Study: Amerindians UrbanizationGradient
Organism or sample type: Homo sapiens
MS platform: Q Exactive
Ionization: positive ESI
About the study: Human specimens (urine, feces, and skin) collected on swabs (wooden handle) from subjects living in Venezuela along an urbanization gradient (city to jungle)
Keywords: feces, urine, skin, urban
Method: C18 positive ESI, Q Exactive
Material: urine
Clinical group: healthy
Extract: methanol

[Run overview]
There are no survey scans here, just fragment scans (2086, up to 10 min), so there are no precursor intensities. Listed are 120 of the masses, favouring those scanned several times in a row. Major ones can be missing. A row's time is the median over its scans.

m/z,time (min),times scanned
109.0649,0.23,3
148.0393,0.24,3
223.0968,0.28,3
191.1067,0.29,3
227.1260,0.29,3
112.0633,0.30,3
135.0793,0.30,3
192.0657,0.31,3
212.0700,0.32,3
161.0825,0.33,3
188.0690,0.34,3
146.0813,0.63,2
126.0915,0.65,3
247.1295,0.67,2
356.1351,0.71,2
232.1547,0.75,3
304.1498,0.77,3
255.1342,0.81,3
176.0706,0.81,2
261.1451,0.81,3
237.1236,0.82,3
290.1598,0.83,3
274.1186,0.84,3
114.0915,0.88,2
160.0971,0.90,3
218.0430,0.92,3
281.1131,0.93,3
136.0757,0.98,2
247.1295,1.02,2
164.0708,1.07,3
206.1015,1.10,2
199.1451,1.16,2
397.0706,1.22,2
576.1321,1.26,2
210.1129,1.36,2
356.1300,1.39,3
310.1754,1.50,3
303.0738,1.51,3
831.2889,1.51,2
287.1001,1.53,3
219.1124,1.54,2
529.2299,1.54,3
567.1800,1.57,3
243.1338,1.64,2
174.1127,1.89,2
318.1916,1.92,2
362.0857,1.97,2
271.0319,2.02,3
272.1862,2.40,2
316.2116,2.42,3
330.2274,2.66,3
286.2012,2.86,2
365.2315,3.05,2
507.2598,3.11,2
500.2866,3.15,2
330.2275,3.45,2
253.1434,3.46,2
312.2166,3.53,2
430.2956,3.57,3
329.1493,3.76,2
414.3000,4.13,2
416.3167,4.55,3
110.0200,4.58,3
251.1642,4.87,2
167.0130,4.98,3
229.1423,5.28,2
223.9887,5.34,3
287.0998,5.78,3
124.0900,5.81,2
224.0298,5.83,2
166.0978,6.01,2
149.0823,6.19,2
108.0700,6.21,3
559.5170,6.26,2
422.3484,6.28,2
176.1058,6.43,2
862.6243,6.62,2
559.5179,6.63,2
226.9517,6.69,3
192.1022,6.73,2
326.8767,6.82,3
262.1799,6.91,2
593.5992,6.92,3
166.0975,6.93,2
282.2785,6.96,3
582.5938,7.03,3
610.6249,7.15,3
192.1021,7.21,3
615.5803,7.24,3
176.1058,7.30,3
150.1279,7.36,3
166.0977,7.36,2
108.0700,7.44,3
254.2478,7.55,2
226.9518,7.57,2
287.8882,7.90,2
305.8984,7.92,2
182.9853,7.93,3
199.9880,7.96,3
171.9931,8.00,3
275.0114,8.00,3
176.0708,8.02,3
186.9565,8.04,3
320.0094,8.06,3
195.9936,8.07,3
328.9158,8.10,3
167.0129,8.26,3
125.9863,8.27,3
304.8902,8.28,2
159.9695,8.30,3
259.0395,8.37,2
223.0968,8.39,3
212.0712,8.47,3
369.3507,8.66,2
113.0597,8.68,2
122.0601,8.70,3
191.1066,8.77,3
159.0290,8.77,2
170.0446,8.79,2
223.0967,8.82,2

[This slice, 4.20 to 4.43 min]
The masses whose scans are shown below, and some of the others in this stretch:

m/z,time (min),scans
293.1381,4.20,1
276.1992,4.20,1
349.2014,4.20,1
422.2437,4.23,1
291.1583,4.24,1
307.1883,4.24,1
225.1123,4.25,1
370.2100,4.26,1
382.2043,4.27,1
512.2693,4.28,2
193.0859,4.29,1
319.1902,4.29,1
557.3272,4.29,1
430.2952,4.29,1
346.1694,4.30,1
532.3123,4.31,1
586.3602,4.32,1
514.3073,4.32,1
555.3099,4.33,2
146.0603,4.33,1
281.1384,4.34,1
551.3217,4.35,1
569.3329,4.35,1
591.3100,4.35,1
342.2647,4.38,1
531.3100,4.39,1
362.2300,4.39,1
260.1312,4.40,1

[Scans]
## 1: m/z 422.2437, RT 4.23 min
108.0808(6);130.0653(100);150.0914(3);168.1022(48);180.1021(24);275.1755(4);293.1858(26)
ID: C25H32N3O3+; most likely C25H31N3O3 as [M+H]+. No structure assigned.
Peaks:
m/z 108.0808 C7H10N+
m/z 130.0653 C9H8N+
m/z 168.1022 C9H14NO2+
m/z 180.1021 C10H14NO2+
m/z 293.1858 C16H25N2O3+

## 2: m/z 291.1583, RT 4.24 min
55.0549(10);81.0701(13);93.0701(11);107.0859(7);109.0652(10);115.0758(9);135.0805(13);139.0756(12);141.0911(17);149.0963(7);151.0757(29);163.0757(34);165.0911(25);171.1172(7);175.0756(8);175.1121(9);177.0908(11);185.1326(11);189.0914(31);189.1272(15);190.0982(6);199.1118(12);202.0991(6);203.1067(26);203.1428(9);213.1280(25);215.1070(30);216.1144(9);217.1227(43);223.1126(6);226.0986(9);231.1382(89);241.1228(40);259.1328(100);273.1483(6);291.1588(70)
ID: C17H23O4+; most likely C17H22O4 as [M+H]+. No structure assigned.
Peaks:
m/z 55.0549 C4H7+
m/z 81.0701 C6H9+
m/z 93.0701 C7H9+
m/z 107.0859 C8H11+
m/z 109.0652 C7H9O+
m/z 115.0758 C6H11O2+
m/z 135.0805 C9H11O+
m/z 139.0756 C8H11O2+
m/z 141.0911 C8H13O2+
m/z 149.0963 C10H13O+
m/z 151.0757 C9H11O2+
m/z 163.0757 C10H11O2+
m/z 165.0911 C10H13O2+
m/z 171.1172 C13H15+
m/z 175.0756 C11H11O2+
m/z 175.1121 C12H15O+
m/z 177.0908 C11H13O2+
m/z 185.1326 C14H17+
m/z 189.0914 C12H13O2+
m/z 189.1272 C13H17O+
m/z 199.1118 C14H15O+ (C3H8O3 lost)
m/z 203.1067 C13H15O2+ (C4H8O2 lost)
m/z 203.1428 C14H19O+ (C3H4O3 lost)
m/z 213.1280 C15H17O+ (C2H6O3 lost)
m/z 215.1070 C14H15O2+ (C3H8O2 lost)
m/z 217.1227 C14H17O2+ (C3H6O2 lost)
m/z 223.1126 C16H15O+
m/z 231.1382 C15H19O2+ (C2H4O2 lost)
m/z 241.1228 C16H17O2+
m/z 259.1328 C16H19O3+ (CH4O lost)
m/z 273.1483 C17H21O3+ (H2O lost)
m/z 291.1588 C17H23O4+ (precursor)
Ranked candidates for C17H22O4 [M+H]+:
COC(=O)CCC(C)=CCC1=C(C)C(=O)C(C)=C(C)C1=O 25%
CC(=CCCC(=O)O)CCC1=C(C)C(=O)C(C)=C(C)C1=O 5%
COC(=O)C1CCC(C2=C(C)C(=O)C(C)=C(C)C2=O)CC1 4%
not listed 66%

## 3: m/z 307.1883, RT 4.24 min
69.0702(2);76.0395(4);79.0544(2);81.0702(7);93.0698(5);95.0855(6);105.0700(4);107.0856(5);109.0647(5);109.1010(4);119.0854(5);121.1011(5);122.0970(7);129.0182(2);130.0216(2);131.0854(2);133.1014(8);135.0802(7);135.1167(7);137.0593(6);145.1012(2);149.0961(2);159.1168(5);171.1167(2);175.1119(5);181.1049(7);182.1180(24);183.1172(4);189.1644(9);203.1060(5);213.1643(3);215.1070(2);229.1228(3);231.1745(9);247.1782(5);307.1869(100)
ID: Composition C16H28NaO4+; not identified further. This ion alone may not settle the call.
Peaks:
m/z 69.0702 C5H9+
m/z 79.0544 C6H7+
m/z 81.0702 C6H9+
m/z 93.0698 C7H9+
m/z 95.0855 C7H11+
m/z 105.0700 C8H9+
m/z 107.0856 C8H11+
m/z 109.0647 C7H9O+
m/z 109.1010 C8H13+
m/z 119.0854 C9H11+
m/z 121.1011 C9H13+
m/z 129.0182 C5H5O4+
m/z 131.0854 C10H11+
m/z 133.1014 C10H13+
m/z 135.0802 C9H11O+
m/z 135.1167 C10H15+
m/z 137.0593 C8H9O2+
m/z 145.1012 C11H13+
m/z 149.0961 C10H13O+
m/z 159.1168 C12H15+
m/z 171.1167 C13H15+
m/z 183.1172 C14H15+
m/z 189.1644 C14H21+
m/z 213.1643 C16H21+
m/z 231.1745 C16H23O+
m/z 307.1869 C16H28NaO4+ (precursor)

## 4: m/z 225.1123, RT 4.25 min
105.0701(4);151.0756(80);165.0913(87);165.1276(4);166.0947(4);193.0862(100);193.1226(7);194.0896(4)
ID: Tentatively methyl 3-(3,5-dimethoxyphenyl)propanoate, COC(=O)CCc1cc(OC)cc(OC)c1 or a related isomer (C12H16O4, [M+H]+). Likely class: Benzene and substituted derivatives.
Peaks:
m/z 151.0756 C9H11O2+ (C3H6O2 lost)
m/z 165.0913 C10H13O2+ (C2H4O2 lost)
m/z 193.0862 C11H13O3+ (CH4O lost)
Ranked candidates for C12H16O4 [M+H]+:
methyl 3-(3,5-dimethoxyphenyl)propanoate, COC(=O)CCc1cc(OC)cc(OC)c1 41%
not listed 59%

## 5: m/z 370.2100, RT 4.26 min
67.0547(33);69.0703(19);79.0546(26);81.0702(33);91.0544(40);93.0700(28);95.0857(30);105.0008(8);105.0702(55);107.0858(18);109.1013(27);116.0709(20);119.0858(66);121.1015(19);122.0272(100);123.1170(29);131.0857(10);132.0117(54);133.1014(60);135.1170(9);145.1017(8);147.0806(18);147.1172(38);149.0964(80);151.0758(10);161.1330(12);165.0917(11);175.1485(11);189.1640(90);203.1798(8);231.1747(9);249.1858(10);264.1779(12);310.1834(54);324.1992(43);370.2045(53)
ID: Small ions: 161.1330 C12H17+, 147.1172 C11H15+, 145.1017 C11H13+, 135.1170 C10H15+, 133.1014 C10H13+, 131.0857 C10H11+, 123.1170 C9H15+, 121.1015 C9H13+, 119.0858 C9H11+, 116.0709 C5H10NO2+, 109.1013 C8H13+, 107.0858 C8H11+, 105.0702 C8H9+, 95.0857 C7H11+, 93.0700 C7H9+, 91.0544 C7H7+, 81.0702 C6H9+, 79.0546 C6H7+, 69.0703 C5H9+, 67.0547 C5H7+. Possible markers: 91.0544 (benzyl or tropylium). No formula scored well. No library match.

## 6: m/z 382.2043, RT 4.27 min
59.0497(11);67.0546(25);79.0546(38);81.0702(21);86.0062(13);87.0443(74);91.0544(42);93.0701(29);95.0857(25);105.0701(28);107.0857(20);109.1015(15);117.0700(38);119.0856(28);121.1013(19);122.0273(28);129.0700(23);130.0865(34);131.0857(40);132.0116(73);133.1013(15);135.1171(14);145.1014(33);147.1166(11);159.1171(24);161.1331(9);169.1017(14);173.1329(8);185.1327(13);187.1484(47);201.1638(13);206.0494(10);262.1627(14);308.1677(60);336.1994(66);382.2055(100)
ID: C20H32NO4S+; most likely C20H31NO4S as [M+H]+. No structure assigned.
Peaks:
m/z 59.0497 C3H7O+
m/z 67.0546 C5H7+
m/z 79.0546 C6H7+
m/z 81.0702 C6H9+
m/z 86.0062 C3H4NS+
m/z 87.0443 C4H7O2+
m/z 91.0544 C7H7+
m/z 93.0701 C7H9+
m/z 95.0857 C7H11+
m/z 105.0701 C8H9+
m/z 107.0857 C8H11+
m/z 109.1015 C8H13+
m/z 117.0700 C9H9+
m/z 119.0856 C9H11+
m/z 121.1013 C9H13+
m/z 122.0273 C3H8NO2S+
m/z 129.0700 C10H9+
m/z 130.0865 C6H12NO2+
m/z 131.0857 C10H11+
m/z 132.0116 C4H6NO2S+
m/z 133.1013 C10H13+
m/z 135.1171 C10H15+
m/z 145.1014 C11H13+
m/z 147.1166 C11H15+
m/z 159.1171 C12H15+
m/z 161.1331 C12H17+
m/z 169.1017 C13H13+
m/z 173.1329 C13H17+
m/z 185.1327 C14H17+
m/z 187.1484 C14H19+
m/z 201.1638 C15H21+
m/z 206.0494 C7H12NO4S+
m/z 262.1627 C16H24NS+
m/z 308.1677 C17H26NO2S+ (C3H6O2 lost)
m/z 336.1994 C19H30NO2S+ (CH2O2 lost)
m/z 382.2055 C20H32NO4S+ (precursor)

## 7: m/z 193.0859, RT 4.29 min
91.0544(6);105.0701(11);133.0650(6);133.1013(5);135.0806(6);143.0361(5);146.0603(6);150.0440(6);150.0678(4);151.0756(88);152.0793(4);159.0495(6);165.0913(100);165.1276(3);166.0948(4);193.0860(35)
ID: Composition C11H13O3+; not identified further. Likely class: Phenylpropanoic acids. Possibly formed in the source.
Peaks:
m/z 91.0544 C7H7+
m/z 105.0701 C8H9+ (C3H4O3 lost)
m/z 133.0650 C9H9O+ (C2H4O2 lost)
m/z 135.0806 C9H11O+ (C2H2O2 lost)
m/z 151.0756 C9H11O2+ (C2H2O lost)
m/z 165.0913 C10H13O2+ (CO lost)
m/z 193.0860 C11H13O3+ (precursor)

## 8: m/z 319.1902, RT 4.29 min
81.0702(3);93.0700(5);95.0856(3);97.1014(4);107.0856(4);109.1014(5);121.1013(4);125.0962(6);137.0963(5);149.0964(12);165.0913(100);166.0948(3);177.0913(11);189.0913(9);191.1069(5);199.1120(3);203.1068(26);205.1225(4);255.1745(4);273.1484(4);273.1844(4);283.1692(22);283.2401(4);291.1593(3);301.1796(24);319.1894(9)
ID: Composition C19H27O4+; not identified further.
Peaks:
m/z 93.0700 C7H9+
m/z 97.1014 C7H13+
m/z 109.1014 C8H13+
m/z 125.0962 C8H13O+
m/z 137.0963 C9H13O+
m/z 149.0964 C10H13O+
m/z 165.0913 C10H13O2+
m/z 177.0913 C11H13O2+
m/z 189.0913 C12H13O2+
m/z 191.1069 C12H15O2+
m/z 203.1068 C13H15O2+
m/z 205.1225 C13H17O2+
m/z 255.1745 C18H23O+ (CH2O2 + H2O lost)
m/z 273.1484 C17H21O3+ (C2H6O lost)
m/z 273.1844 C18H25O2+ (CH2O2 lost)
m/z 283.1692 C19H23O2+ (2 H2O lost)
m/z 301.1796 C19H25O3+ (H2O lost)
m/z 319.1894 C19H27O4+ (precursor)

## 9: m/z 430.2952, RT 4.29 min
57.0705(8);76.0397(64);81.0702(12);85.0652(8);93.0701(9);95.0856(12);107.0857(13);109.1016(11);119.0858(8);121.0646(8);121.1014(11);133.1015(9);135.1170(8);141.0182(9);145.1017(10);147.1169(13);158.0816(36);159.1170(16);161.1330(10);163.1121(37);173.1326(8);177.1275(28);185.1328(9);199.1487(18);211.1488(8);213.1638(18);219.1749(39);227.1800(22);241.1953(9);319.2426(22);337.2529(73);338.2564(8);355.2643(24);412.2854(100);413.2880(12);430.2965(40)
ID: Composition C26H40NO4+; not identified further.
Peaks:
m/z 57.0705 C4H9+
m/z 76.0397 C2H6NO2+
m/z 81.0702 C6H9+
m/z 85.0652 C5H9O+
m/z 93.0701 C7H9+
m/z 95.0856 C7H11+
m/z 107.0857 C8H11+
m/z 109.1016 C8H13+
m/z 119.0858 C9H11+
m/z 121.0646 C8H9O+
m/z 121.1014 C9H13+
m/z 133.1015 C10H13+
m/z 135.1170 C10H15+
m/z 141.0182 C6H5O4+
m/z 145.1017 C11H13+
m/z 147.1169 C11H15+
m/z 158.0816 C7H12NO3+
m/z 159.1170 C12H15+
m/z 161.1330 C12H17+
m/z 163.1121 C11H15O+
m/z 173.1326 C13H17+
m/z 177.1275 C12H17O+
m/z 185.1328 C14H17+
m/z 199.1487 C15H19+
m/z 211.1488 C16H19+
m/z 213.1638 C16H21+
m/z 219.1749 C15H23O+
m/z 227.1800 C17H23+
m/z 241.1953 C18H25+
m/z 319.2426 C24H31+
m/z 337.2529 C24H33O+ (C2H7NO3 lost)
m/z 355.2643 C24H35O2+ (C2H5NO2 lost)
m/z 412.2854 C26H38NO3+ (H2O lost)
m/z 430.2965 C26H40NO4+ (precursor)

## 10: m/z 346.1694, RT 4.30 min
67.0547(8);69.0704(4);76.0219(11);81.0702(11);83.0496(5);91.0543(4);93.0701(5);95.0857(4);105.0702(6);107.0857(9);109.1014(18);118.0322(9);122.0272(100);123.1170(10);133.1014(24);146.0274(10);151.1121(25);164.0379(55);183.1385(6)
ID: Small ions: 151.1121 C10H15O+, 133.1014 C10H13+, 123.1170 C9H15+, 109.1014 C8H13+, 107.0857 C8H11+, 105.0702 C8H9+, 83.0496 C5H7O+, 81.0702 C6H9+, 67.0547 C5H7+. Candidate ion formulas, none certain: C16H28NO5S+ 0.43. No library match.

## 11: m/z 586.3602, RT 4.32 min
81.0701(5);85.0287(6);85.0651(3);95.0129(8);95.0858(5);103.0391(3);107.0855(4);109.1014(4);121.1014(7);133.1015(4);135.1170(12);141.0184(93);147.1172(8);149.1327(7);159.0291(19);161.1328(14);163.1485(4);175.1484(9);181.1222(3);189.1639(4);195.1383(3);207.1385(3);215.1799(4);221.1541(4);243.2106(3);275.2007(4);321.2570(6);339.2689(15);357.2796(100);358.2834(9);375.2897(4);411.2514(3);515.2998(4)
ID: C30H52NO10+; most likely C30H48O10 as [M+NH4]+. No structure assigned.
Peaks:
m/z 81.0701 C6H9+
m/z 85.0287 C4H5O2+
m/z 95.0129 C5H3O2+
m/z 95.0858 C7H11+
m/z 107.0855 C8H11+
m/z 109.1014 C8H13+
m/z 121.1014 C9H13+
m/z 135.1170 C10H15+
m/z 141.0184 C6H5O4+
m/z 147.1172 C11H15+
m/z 149.1327 C11H17+
m/z 159.0291 C6H7O5+
m/z 161.1328 C12H17+
m/z 175.1484 C13H19+
m/z 215.1799 C16H23+
m/z 321.2570 C24H33+
m/z 357.2796 C24H37O2+
m/z 515.2998 C30H43O7+
Ranked candidates for C30H48O10 [M+NH4]+:
hyodeoxycholate 6-O-(beta-glucuronate), CC(CCC(=O)O)C1CCC2C3CC(OC4OC(C(=O)O)C(O)C(O)C4O)C4CC(O)CCC4(C)C3CCC12C 10%
CC(CCC(=O)O)C1CCC2C3C(O)CC4CC(OC5OC(C(=O)O)C(O)C(O)C5O)CCC4(C)C3CCC12C 10%
chenodeoxycholoyl-24-O-(beta-glucuronate), CC(CCC(=O)OC1OC(C(=O)O)C(O)C(O)C1O)C1CCC2C3C(O)CC4CC(O)CCC4(C)C3CCC12C 5%
deoxycholic acid 3-glucuronide, CC(CCC(=O)O)C1CCC2C3CCC4CC(OC5OC(C(=O)O)C(O)C(O)C5O)CCC4(C)C3CC(O)C12C 4%
not listed 71%

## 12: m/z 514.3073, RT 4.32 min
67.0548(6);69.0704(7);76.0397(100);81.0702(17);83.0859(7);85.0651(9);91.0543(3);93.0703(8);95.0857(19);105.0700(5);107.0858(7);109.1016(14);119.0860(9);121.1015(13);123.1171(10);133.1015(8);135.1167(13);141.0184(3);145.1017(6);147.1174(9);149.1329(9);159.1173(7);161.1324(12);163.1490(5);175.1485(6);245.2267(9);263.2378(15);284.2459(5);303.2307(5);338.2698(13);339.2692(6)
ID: Small ions: 161.1324 C12H17+, 159.1173 C12H15+, 149.1329 C11H17+, 147.1174 C11H15+, 145.1017 C11H13+, 135.1167 C10H15+, 133.1015 C10H13+, 123.1171 C9H15+, 121.1015 C9H13+, 119.0860 C9H11+, 109.1016 C8H13+, 107.0858 C8H11+, 105.0700 C8H9+, 95.0857 C7H11+, 93.0703 C7H9+, 85.0651 C5H9O+, 83.0859 C6H11+, 81.0702 C6H9+, 76.0397 C2H6NO2+, 69.0704 C5H9+, 67.0548 C5H7+. Candidate ion formulas, none certain: C30H45NO4P+ 0.12. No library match.

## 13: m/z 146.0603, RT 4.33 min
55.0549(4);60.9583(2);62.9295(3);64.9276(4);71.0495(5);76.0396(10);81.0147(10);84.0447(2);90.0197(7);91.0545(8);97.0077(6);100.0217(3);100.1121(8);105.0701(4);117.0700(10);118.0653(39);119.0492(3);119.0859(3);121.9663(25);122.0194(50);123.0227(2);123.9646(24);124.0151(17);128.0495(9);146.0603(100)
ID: Tentative composition C9H8NO+.

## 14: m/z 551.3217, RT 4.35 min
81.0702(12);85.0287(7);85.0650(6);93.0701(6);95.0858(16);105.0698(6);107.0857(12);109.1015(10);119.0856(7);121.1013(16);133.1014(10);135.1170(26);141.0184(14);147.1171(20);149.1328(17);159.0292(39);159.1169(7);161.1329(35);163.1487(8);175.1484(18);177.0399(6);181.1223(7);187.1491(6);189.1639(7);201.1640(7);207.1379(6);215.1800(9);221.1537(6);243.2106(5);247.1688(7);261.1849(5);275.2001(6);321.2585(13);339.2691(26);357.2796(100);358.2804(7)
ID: Comes out with scan 11, and together they fit one molecule, C30H48O10, as [M+NH4]+ there and [M+H-H2O]+ here. The ion is then C30H47O9+.
Peaks:
m/z 81.0702 C6H9+
m/z 85.0287 C4H5O2+
m/z 85.0650 C5H9O+
m/z 93.0701 C7H9+
m/z 95.0858 C7H11+
m/z 105.0698 C8H9+
m/z 107.0857 C8H11+
m/z 109.1015 C8H13+
m/z 119.0856 C9H11+
m/z 121.1013 C9H13+
m/z 133.1014 C10H13+
m/z 135.1170 C10H15+
m/z 141.0184 C6H5O4+
m/z 147.1171 C11H15+
m/z 149.1328 C11H17+
m/z 159.0292 C6H7O5+
m/z 159.1169 C12H15+
m/z 161.1329 C12H17+
m/z 163.1487 C12H19+
m/z 175.1484 C13H19+
m/z 177.0399 C6H9O6+
m/z 181.1223 C11H17O2+
m/z 187.1491 C14H19+
m/z 189.1639 C14H21+
m/z 201.1640 C15H21+
m/z 207.1379 C13H19O2+
m/z 215.1800 C16H23+
m/z 221.1537 C14H21O2+
m/z 243.2106 C18H27+
m/z 247.1688 C16H23O2+
m/z 261.1849 C17H25O2+
m/z 275.2001 C18H27O2+
m/z 321.2585 C24H33+
m/z 339.2691 C24H35O+
m/z 357.2796 C24H37O2+

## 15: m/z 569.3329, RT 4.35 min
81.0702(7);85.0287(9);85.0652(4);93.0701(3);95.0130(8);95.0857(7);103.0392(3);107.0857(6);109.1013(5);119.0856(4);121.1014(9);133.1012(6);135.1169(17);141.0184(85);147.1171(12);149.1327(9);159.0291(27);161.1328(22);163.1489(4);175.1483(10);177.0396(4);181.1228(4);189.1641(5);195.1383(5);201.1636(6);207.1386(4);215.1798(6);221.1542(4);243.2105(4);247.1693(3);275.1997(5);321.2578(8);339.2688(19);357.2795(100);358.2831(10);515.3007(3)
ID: Elutes with scan 11, and the two masses fit one molecule, C30H48O10, as [M+NH4]+ there and [M+H]+ here. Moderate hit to 23-carboxy-7-hydroxy-24-norcholan-3-yl b-D-glucopyranosiduronic acid, CC(CCC(=O)O)C1CCC2C3C(O)CC4CC(OC5OC(C(=O)O)C(O)C(O)C5O)CCC4(C)C3CCC12C; C30H48O10 as [M+H]+. The formula is firmer than the structure. Alternative with the same formula: CC(CCC(=O)O)C1CCC2C3CCC4CC(OC5OC(C(=O)O)C(O)C(O)C5O)CCC4(C)C3CC(O)C12C.
Peaks:
m/z 107.0857 C8H11+
m/z 109.1013 C8H13+
m/z 121.1014 C9H13+
m/z 133.1012 C10H13+
m/z 135.1169 C10H15+
m/z 141.0184 C6H5O4+
m/z 147.1171 C11H15+
m/z 149.1327 C11H17+
m/z 159.0291 C6H7O5+
m/z 161.1328 C12H17+
m/z 163.1489 C12H19+
m/z 175.1483 C13H19+
m/z 181.1228 C11H17O2+
m/z 189.1641 C14H21+
m/z 195.1383 C12H19O2+
m/z 201.1636 C15H21+
m/z 207.1386 C13H19O2+
m/z 215.1798 C16H23+
m/z 221.1542 C14H21O2+
m/z 243.2105 C18H27+
m/z 247.1693 C16H23O2+
m/z 275.1997 C18H27O2+
m/z 339.2688 C24H35O+
m/z 357.2795 C24H37O2+

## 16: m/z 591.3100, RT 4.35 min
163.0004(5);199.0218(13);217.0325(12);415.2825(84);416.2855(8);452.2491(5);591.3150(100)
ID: C30H48NaO10+; most likely C30H48O10 as [M+Na]+. No structure assigned. Likely class: Steroids and steroid derivatives.
Peaks:
m/z 163.0004 C6H4NaO4+
m/z 199.0218 C6H8NaO6+
m/z 217.0325 C6H10NaO7+
m/z 415.2825 C24H40NaO4+
m/z 591.3150 C30H48NaO10+ (precursor)
Ranked candidates for C30H48O10 [M+Na]+:
chenodeoxycholoyl-24-O-(beta-glucuronate), CC(CCC(=O)OC1OC(C(=O)O)C(O)C(O)C1O)C1CCC2C3C(O)CC4CC(O)CCC4(C)C3CCC12C 18%
hyodeoxycholate 6-O-(beta-glucuronate), CC(CCC(=O)O)C1CCC2C3CC(OC4OC(C(=O)O)C(O)C(O)C4O)C4CC(O)CCC4(C)C3CCC12C 10%
CC(CCC(=O)O)C1CCC2C3C(O)CC4CC(OC5OC(C(=O)O)C(O)C(O)C5O)CCC4(C)C3CCC12C 7%
deoxycholoyl-24-O-(beta-glucuronate), CC(CCC(=O)OC1OC(C(=O)O)C(O)C(O)C1O)C1CCC2C3CCC4CC(O)CCC4(C)C3CC(O)C12C 7%
not listed 58%

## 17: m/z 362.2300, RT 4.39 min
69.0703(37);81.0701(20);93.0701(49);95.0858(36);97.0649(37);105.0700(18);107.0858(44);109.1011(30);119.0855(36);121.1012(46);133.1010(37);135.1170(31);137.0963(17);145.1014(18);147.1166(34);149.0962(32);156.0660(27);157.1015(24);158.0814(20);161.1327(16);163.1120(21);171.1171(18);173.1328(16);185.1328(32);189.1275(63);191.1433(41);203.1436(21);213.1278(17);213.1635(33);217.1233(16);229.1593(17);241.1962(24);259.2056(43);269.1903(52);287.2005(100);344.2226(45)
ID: Composition C19H33NNaO4+; not identified further. This ion alone may not settle the call.
Peaks:
m/z 69.0703 C5H9+
m/z 81.0701 C6H9+
m/z 93.0701 C7H9+
m/z 95.0858 C7H11+
m/z 97.0649 C6H9O+
m/z 105.0700 C8H9+
m/z 107.0858 C8H11+
m/z 109.1011 C8H13+
m/z 119.0855 C9H11+
m/z 121.1012 C9H13+
m/z 133.1010 C10H13+
m/z 135.1170 C10H15+
m/z 137.0963 C9H13O+
m/z 145.1014 C11H13+
m/z 147.1166 C11H15+
m/z 149.0962 C10H13O+
m/z 156.0660 C7H10NO3+
m/z 157.1015 C12H13+
m/z 158.0814 C7H12NO3+
m/z 161.1327 C12H17+
m/z 163.1120 C11H15O+
m/z 171.1171 C13H15+
m/z 173.1328 C13H17+
m/z 185.1328 C14H17+
m/z 189.1275 C13H17O+
m/z 191.1433 C13H19O+
m/z 203.1436 C14H19O+
m/z 213.1635 C16H21+
m/z 229.1593 C16H21O+
m/z 241.1962 C18H25+
m/z 259.2056 C18H27O+
m/z 269.1903 C19H25O+
m/z 287.2005 C19H27O2+

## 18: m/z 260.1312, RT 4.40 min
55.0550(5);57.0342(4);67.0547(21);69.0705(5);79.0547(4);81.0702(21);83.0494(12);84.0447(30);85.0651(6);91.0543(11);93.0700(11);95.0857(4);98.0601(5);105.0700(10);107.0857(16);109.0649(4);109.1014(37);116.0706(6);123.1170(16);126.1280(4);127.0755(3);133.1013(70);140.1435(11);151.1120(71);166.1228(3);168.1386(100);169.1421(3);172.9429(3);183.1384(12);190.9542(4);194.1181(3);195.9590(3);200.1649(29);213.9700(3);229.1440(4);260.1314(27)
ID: Candidate ion formulas, none certain: C12H22NO3S+ 0.79. If right, neutral C12H21NO3S, [M+H]+. Assuming C12H22NO3S+: fragment formulas: 200.1649 C11H22NO2+, 183.1384 C11H19O2+, 168.1386 C10H18NO+, 151.1120 C10H15O+, 140.1435 C9H18N+, 133.1013 C10H13+, 126.1280 C8H16N+, 123.1170 C9H15+, 116.0706 C5H10NO2+, 109.1014 C8H13+, 109.0649 C7H9O+, 107.0857 C8H11+, 105.0700 C8H9+, 98.0601 C5H8NO+, 93.0700 C7H9+, 91.0543 C7H7+, 85.0651 C5H9O+, 84.0447 C4H6NO+, 83.0494 C5H7O+, 81.0702 C6H9+, 69.0705 C5H9+, 67.0547 C5H7+, 57.0342 C3H5O+, 55.0550 C4H7+. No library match.

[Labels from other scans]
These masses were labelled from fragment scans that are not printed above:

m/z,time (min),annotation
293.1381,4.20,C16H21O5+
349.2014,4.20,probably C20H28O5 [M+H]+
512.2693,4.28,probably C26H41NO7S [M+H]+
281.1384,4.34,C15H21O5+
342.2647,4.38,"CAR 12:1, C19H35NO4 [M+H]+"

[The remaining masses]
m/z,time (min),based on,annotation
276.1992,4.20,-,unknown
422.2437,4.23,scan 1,probably C25H31N3O3 [M+H]+
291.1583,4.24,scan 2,probably C17H22O4 [M+H]+
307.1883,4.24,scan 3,probably C16H28NaO4+
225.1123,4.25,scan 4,"tentatively methyl 3-(3,5-dimethoxyphenyl)propanoate or an isomer, C12H16O4 [M+H]+"
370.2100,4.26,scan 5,unknown
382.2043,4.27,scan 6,probably C20H31NO4S [M+H]+
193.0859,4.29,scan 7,C11H13O3+
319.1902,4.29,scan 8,C19H27O4+
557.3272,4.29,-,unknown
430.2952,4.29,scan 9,C26H40NO4+
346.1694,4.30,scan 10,unknown
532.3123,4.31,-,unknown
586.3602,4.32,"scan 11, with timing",probably [M+NH4]+ of the molecule that gives 569.3329 (C30H48O10)
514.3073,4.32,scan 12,unknown
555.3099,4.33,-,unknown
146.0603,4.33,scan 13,tentatively C9H8NO+
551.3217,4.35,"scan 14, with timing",probably [M+H-H2O]+ of the molecule that gives 569.3329 (C30H48O10)
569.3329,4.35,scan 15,"tentatively 23-carboxy-7-hydroxy-24-norcholan-3-yl b-D-glucopyranosiduronic acid or an isomer, C30H48O10 [M+H]+"
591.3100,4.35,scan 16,probably C30H48O10 [M+Na]+
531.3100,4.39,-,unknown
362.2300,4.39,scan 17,probably C19H33NNaO4+
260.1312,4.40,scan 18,unknown

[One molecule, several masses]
- At 4.35 min, 3 masses probably come from one molecule, tentatively 23-carboxy-7-hydroxy-24-norcholan-3-yl b-D-glucopyranosiduronic acid or an isomer (C30H48O10): 569.3329 [M+H]+, 586.3602 [M+NH4]+ and 551.3217 [M+H-H2O]+.